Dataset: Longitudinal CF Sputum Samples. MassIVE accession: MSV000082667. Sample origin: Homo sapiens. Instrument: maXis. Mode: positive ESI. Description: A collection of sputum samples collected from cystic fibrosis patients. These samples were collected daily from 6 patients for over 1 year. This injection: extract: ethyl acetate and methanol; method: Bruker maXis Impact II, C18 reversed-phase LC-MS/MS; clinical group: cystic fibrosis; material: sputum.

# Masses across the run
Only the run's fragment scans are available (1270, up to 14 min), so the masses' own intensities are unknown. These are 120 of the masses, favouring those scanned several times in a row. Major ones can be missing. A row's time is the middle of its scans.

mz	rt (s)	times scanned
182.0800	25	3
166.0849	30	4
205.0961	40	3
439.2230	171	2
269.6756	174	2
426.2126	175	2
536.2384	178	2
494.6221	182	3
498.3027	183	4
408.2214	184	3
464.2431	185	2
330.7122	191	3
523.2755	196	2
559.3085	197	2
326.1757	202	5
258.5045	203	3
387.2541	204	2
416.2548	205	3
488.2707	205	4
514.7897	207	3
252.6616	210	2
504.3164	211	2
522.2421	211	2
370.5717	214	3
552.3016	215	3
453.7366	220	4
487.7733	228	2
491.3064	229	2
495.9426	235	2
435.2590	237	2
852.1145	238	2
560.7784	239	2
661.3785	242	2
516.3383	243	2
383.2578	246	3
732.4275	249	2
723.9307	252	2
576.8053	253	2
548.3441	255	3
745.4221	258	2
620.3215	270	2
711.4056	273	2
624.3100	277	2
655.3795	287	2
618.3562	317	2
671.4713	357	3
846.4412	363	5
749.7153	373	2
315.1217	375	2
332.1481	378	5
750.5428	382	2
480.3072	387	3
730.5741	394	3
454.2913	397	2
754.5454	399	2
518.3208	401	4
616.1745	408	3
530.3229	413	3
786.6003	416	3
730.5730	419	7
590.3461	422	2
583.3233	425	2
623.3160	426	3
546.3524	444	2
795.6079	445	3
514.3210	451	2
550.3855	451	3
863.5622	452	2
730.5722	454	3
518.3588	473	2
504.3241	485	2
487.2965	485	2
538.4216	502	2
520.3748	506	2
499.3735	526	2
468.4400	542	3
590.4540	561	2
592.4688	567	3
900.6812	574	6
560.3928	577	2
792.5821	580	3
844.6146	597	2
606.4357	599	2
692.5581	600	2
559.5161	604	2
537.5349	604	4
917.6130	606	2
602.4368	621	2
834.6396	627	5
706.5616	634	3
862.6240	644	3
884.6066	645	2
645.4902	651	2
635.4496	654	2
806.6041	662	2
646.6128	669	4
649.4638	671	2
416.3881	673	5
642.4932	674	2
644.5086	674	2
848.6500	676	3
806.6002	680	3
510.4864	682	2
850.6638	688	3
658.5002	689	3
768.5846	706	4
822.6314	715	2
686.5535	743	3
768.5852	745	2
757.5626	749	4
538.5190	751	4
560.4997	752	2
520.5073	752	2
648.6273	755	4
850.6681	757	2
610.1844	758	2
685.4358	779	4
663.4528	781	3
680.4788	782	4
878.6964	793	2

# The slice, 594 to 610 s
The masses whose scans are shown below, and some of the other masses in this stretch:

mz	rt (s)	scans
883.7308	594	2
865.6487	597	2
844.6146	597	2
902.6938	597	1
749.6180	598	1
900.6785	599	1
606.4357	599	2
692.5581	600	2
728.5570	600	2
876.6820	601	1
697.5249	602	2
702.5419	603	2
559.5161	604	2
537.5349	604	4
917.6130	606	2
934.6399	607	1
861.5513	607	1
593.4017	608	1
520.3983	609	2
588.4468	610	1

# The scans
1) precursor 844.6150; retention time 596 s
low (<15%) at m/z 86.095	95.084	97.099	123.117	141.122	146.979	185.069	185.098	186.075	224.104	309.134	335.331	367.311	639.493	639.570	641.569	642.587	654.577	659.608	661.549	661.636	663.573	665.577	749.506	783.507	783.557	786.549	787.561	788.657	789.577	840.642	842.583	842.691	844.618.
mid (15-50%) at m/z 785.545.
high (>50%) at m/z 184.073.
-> Best ion formula, uncertain: C48H88NNaO7P+.
Peak formulas, by exact mass:
- 785.545 C45H79NaO7P+ loss of C3H9N
- 789.577 C47H82O7P+
- 844.618 C48H88NNaO7P+ precursor

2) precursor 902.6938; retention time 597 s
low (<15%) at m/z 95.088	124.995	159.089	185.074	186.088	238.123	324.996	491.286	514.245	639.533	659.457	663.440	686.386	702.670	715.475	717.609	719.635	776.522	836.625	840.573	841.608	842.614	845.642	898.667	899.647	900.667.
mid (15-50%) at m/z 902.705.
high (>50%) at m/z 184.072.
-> Best ion formula, uncertain: C54H97NO7P+.

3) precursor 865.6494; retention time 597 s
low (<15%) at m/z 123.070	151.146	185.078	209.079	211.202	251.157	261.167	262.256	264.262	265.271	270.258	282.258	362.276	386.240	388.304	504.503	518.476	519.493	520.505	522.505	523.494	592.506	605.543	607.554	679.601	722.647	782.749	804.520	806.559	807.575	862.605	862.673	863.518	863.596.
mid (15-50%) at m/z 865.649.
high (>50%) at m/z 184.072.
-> Probably PC 42:5, C50H90NO8P, as [M+H]+. What was isolated is the M+1 isotope of that ion.

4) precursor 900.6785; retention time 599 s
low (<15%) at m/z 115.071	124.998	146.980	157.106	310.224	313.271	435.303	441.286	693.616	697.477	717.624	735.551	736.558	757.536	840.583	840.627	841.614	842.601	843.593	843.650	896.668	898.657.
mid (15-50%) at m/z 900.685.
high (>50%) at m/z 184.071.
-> A weak lead: PC O-46:8, C54H94NO7P, [M+H]+. A better scan would help confirm this.
Peak formulas, by exact mass:
- 693.616 C47H81O3+
- 842.601 C50H85NO7P+ loss of C4H10
- 900.685 C54H95NO7P+ precursor

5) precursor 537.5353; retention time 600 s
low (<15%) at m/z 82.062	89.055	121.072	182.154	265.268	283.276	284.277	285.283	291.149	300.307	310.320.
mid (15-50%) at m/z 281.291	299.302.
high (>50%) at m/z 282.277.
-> [M+H]+ of C34H68N2O2; a weak lead is N-[2-(hexadecanoylamino)ethyl]hexadecanamide, CCCCCCCCCCCCCCCC(=O)NCCNC(=O)CCCCCCCCCCCCCCC or something close to it. Likely class: Fatty Acyls. A better scan would help confirm this.
Peak formulas, by exact mass:
- 282.277 C18H36NO+

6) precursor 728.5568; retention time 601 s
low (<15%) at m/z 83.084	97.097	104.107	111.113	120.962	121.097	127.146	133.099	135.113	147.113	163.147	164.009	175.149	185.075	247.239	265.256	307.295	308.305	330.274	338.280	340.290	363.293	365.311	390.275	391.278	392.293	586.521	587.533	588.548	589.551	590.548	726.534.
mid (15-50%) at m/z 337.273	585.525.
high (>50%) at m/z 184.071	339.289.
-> Ion formula C41H79NO7P+; adduct and structure open. Likely class: Glycerophospholipids.
Peak formulas, by exact mass:
- 338.280 C17H41NO3P+
- 339.289 C21H39O3+
- 392.293 C27H38NO+
- 587.533 C39H71O3+ loss of C2H8NO4P
- 589.551 C39H73O3+ loss of C2H6NO4P

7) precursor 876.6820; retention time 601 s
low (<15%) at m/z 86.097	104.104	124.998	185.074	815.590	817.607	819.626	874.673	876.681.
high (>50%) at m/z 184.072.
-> Ion C52H95NO7P+, likely [M+H]+ of C52H94NO7P; structure open.

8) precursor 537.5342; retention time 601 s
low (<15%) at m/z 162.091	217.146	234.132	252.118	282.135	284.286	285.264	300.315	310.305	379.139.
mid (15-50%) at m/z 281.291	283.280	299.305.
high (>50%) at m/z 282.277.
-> [M+H]+ of C34H68N2O2; a weak lead is N-[2-(hexadecanoylamino)ethyl]hexadecanamide, CCCCCCCCCCCCCCCC(=O)NCCNC(=O)CCCCCCCCCCCCCCC or something close to it. Likely class: Fatty Acyls. A better scan would help confirm this.
Peak formulas, by exact mass:
- 282.277 C18H36NO+
- 299.305 C18H39N2O+

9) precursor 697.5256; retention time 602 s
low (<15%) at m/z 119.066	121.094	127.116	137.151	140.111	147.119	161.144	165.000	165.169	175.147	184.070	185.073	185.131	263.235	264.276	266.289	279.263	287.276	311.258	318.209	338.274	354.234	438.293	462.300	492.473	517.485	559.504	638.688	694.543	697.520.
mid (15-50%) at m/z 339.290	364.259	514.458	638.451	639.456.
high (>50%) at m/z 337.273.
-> A weak lead: SM 32:1;O2, C37H75N2O6P, [M+Na]+. A better scan would help confirm this.
Peak formulas, by exact mass:
- 175.147 C13H19+
- 185.131 C14H17+
- 263.235 C18H31O+
- 279.263 C17H36NaO+
- 438.293 C21H45NO6P+
- 638.451 C34H66NNaO6P+ loss of C3H9N
- 697.520 C37H75N2NaO6P+ precursor

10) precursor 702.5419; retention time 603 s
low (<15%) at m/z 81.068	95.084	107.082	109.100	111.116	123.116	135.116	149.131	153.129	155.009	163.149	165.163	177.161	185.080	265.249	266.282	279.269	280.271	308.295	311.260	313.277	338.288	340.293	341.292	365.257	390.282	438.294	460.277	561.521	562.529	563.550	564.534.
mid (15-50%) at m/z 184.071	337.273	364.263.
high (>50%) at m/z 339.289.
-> Ion formula C39H77NO7P+; adduct and structure open. Likely class: Glycerophospholipids.
Peak formulas, by exact mass:
- 135.116 C10H15+
- 266.282 C18H36N+
- 337.273 C21H37O3+
- 339.289 C21H39O3+
- 364.263 C25H34NO+
- 561.521 C37H69O3+ loss of C2H8NO4P
- 562.529 C33H73NO3P+ loss of C6H4O4

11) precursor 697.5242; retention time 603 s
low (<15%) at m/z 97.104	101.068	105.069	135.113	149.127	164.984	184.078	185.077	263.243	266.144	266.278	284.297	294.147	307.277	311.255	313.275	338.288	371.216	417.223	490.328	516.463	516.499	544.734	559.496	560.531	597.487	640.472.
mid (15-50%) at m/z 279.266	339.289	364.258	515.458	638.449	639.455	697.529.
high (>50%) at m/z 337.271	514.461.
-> Ion formula C37H75N2NaO6P+; adduct and structure open.
Peak formulas, by exact mass:
- 105.069 C8H9+
- 149.127 C6H17N2O2+
- 263.243 C15H32N2Na+
- 279.266 C19H35O+
- 490.328 C25H49NO6P+
- 560.531 C35H71NNaO2+ loss of C2H4NO4P
- 638.449 C34H66NNaO6P+ loss of C3H9N

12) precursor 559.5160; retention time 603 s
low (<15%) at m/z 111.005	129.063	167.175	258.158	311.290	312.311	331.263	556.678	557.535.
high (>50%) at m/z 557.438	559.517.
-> Comes out with scan 5, and the two masses fit one molecule, C34H68N2O2, as [M+H]+ there and [M+Na]+ here. That would make the ion C34H68N2NaO2+.

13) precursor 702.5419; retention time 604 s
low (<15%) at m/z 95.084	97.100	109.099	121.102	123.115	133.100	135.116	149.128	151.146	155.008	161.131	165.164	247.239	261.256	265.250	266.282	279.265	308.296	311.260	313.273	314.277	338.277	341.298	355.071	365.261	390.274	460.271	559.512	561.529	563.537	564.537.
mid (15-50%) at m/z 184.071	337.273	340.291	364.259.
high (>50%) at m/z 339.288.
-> Ion formula C39H77NO7P+; adduct and structure open. Likely class: Glycerophospholipids.
Peak formulas, by exact mass:
- 135.116 C10H15+
- 266.282 C18H36N+
- 279.265 C19H35O+
- 313.273 C19H37O3+
- 337.273 C21H37O3+
- 339.288 C21H39O3+
- 563.537 C37H71O3+ loss of C2H6NO4P

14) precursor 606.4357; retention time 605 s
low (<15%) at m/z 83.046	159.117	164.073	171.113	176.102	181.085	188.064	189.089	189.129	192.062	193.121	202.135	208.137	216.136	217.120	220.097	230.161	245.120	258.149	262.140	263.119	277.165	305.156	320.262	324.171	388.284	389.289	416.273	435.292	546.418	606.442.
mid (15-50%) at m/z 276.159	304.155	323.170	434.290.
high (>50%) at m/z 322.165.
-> Formula candidates: C32H64NO7S+, score 0.21. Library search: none.

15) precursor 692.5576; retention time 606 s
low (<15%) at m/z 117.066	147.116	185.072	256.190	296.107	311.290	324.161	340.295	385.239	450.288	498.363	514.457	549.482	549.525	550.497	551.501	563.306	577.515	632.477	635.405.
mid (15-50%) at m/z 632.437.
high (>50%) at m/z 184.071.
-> [M+H]+ of PC O-30:0, C38H78NO7P (rule-based lipid annotation). Sum composition; the individual chains are not resolved.
Peak formulas, by exact mass:
- 147.116 C11H15+
- 256.190 C14H26NO3+
- 549.482 C35H65O4+
- 551.501 C35H67O4+
- 577.515 C37H69O4+

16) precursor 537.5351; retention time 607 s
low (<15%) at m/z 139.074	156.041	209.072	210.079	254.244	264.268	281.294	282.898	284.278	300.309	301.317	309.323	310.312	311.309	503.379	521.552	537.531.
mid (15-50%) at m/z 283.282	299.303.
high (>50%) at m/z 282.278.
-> [M+H]+ of C34H68N2O2; a weak lead is N-[2-(hexadecanoylamino)ethyl]hexadecanamide, CCCCCCCCCCCCCCCC(=O)NCCNC(=O)CCCCCCCCCCCCCCC or something close to it. Likely class: Fatty Acyls.
Peak formulas, by exact mass:
- 281.294 C18H37N2+
- 282.278 C18H36NO+
- 299.303 C18H39N2O+
- 537.531 C34H69N2O2+ precursor

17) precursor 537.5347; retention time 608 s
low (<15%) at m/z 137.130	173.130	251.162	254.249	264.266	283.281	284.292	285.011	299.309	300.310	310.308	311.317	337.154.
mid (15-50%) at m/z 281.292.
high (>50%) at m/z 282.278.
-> [M+H]+ of C34H68N2O2; a weak lead is N-[2-(hexadecanoylamino)ethyl]hexadecanamide, CCCCCCCCCCCCCCCC(=O)NCCNC(=O)CCCCCCCCCCCCCCC or something close to it. Likely class: Fatty Acyls.
Peak formulas, by exact mass:
- 281.292 C18H37N2+
- 282.278 C18H36NO+

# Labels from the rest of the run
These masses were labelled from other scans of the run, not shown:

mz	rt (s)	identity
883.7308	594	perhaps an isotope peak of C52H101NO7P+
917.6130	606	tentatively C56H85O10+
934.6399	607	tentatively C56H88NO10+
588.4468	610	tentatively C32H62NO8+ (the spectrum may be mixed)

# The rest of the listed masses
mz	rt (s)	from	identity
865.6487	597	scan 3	perhaps an isotope peak of C50H91NO8P+
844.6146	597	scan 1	tentatively C48H88NNaO7P+
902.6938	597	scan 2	tentatively C54H97NO7P+
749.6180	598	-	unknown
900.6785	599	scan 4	tentatively PC O-46:8, C54H94NO7P [M+H]+
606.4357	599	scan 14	unknown
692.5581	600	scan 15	PC O-30:0, C38H78NO7P [M+H]+
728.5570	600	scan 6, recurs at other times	C41H79NO7P+ (perhaps background, or a peak's tail)
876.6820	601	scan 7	probably C52H94NO7P [M+H]+
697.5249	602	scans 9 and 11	tentatively SM 32:1;O2, C37H75N2O6P [M+Na]+
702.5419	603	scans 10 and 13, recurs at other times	C39H77NO7P+ (perhaps background, or a peak's tail)
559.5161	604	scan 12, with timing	probably [M+Na]+ of the molecule that gives 537.5349 (tentatively N-[2-(hexadecanoylamino)ethyl]hexadecanamide or an isomer), usually a lab contaminant
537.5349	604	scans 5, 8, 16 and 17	tentatively N-[2-(hexadecanoylamino)ethyl]hexadecanamide or an isomer, C34H68N2O2 [M+H]+, usually a lab contaminant
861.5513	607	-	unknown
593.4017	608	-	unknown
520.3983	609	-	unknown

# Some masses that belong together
- At 604 s, 2 masses probably come from one molecule, tentatively N-[2-(hexadecanoylamino)ethyl]hexadecanamide or an isomer (C34H68N2O2), usually a lab contaminant: 537.5349 [M+H]+ and 559.5161 [M+Na]+.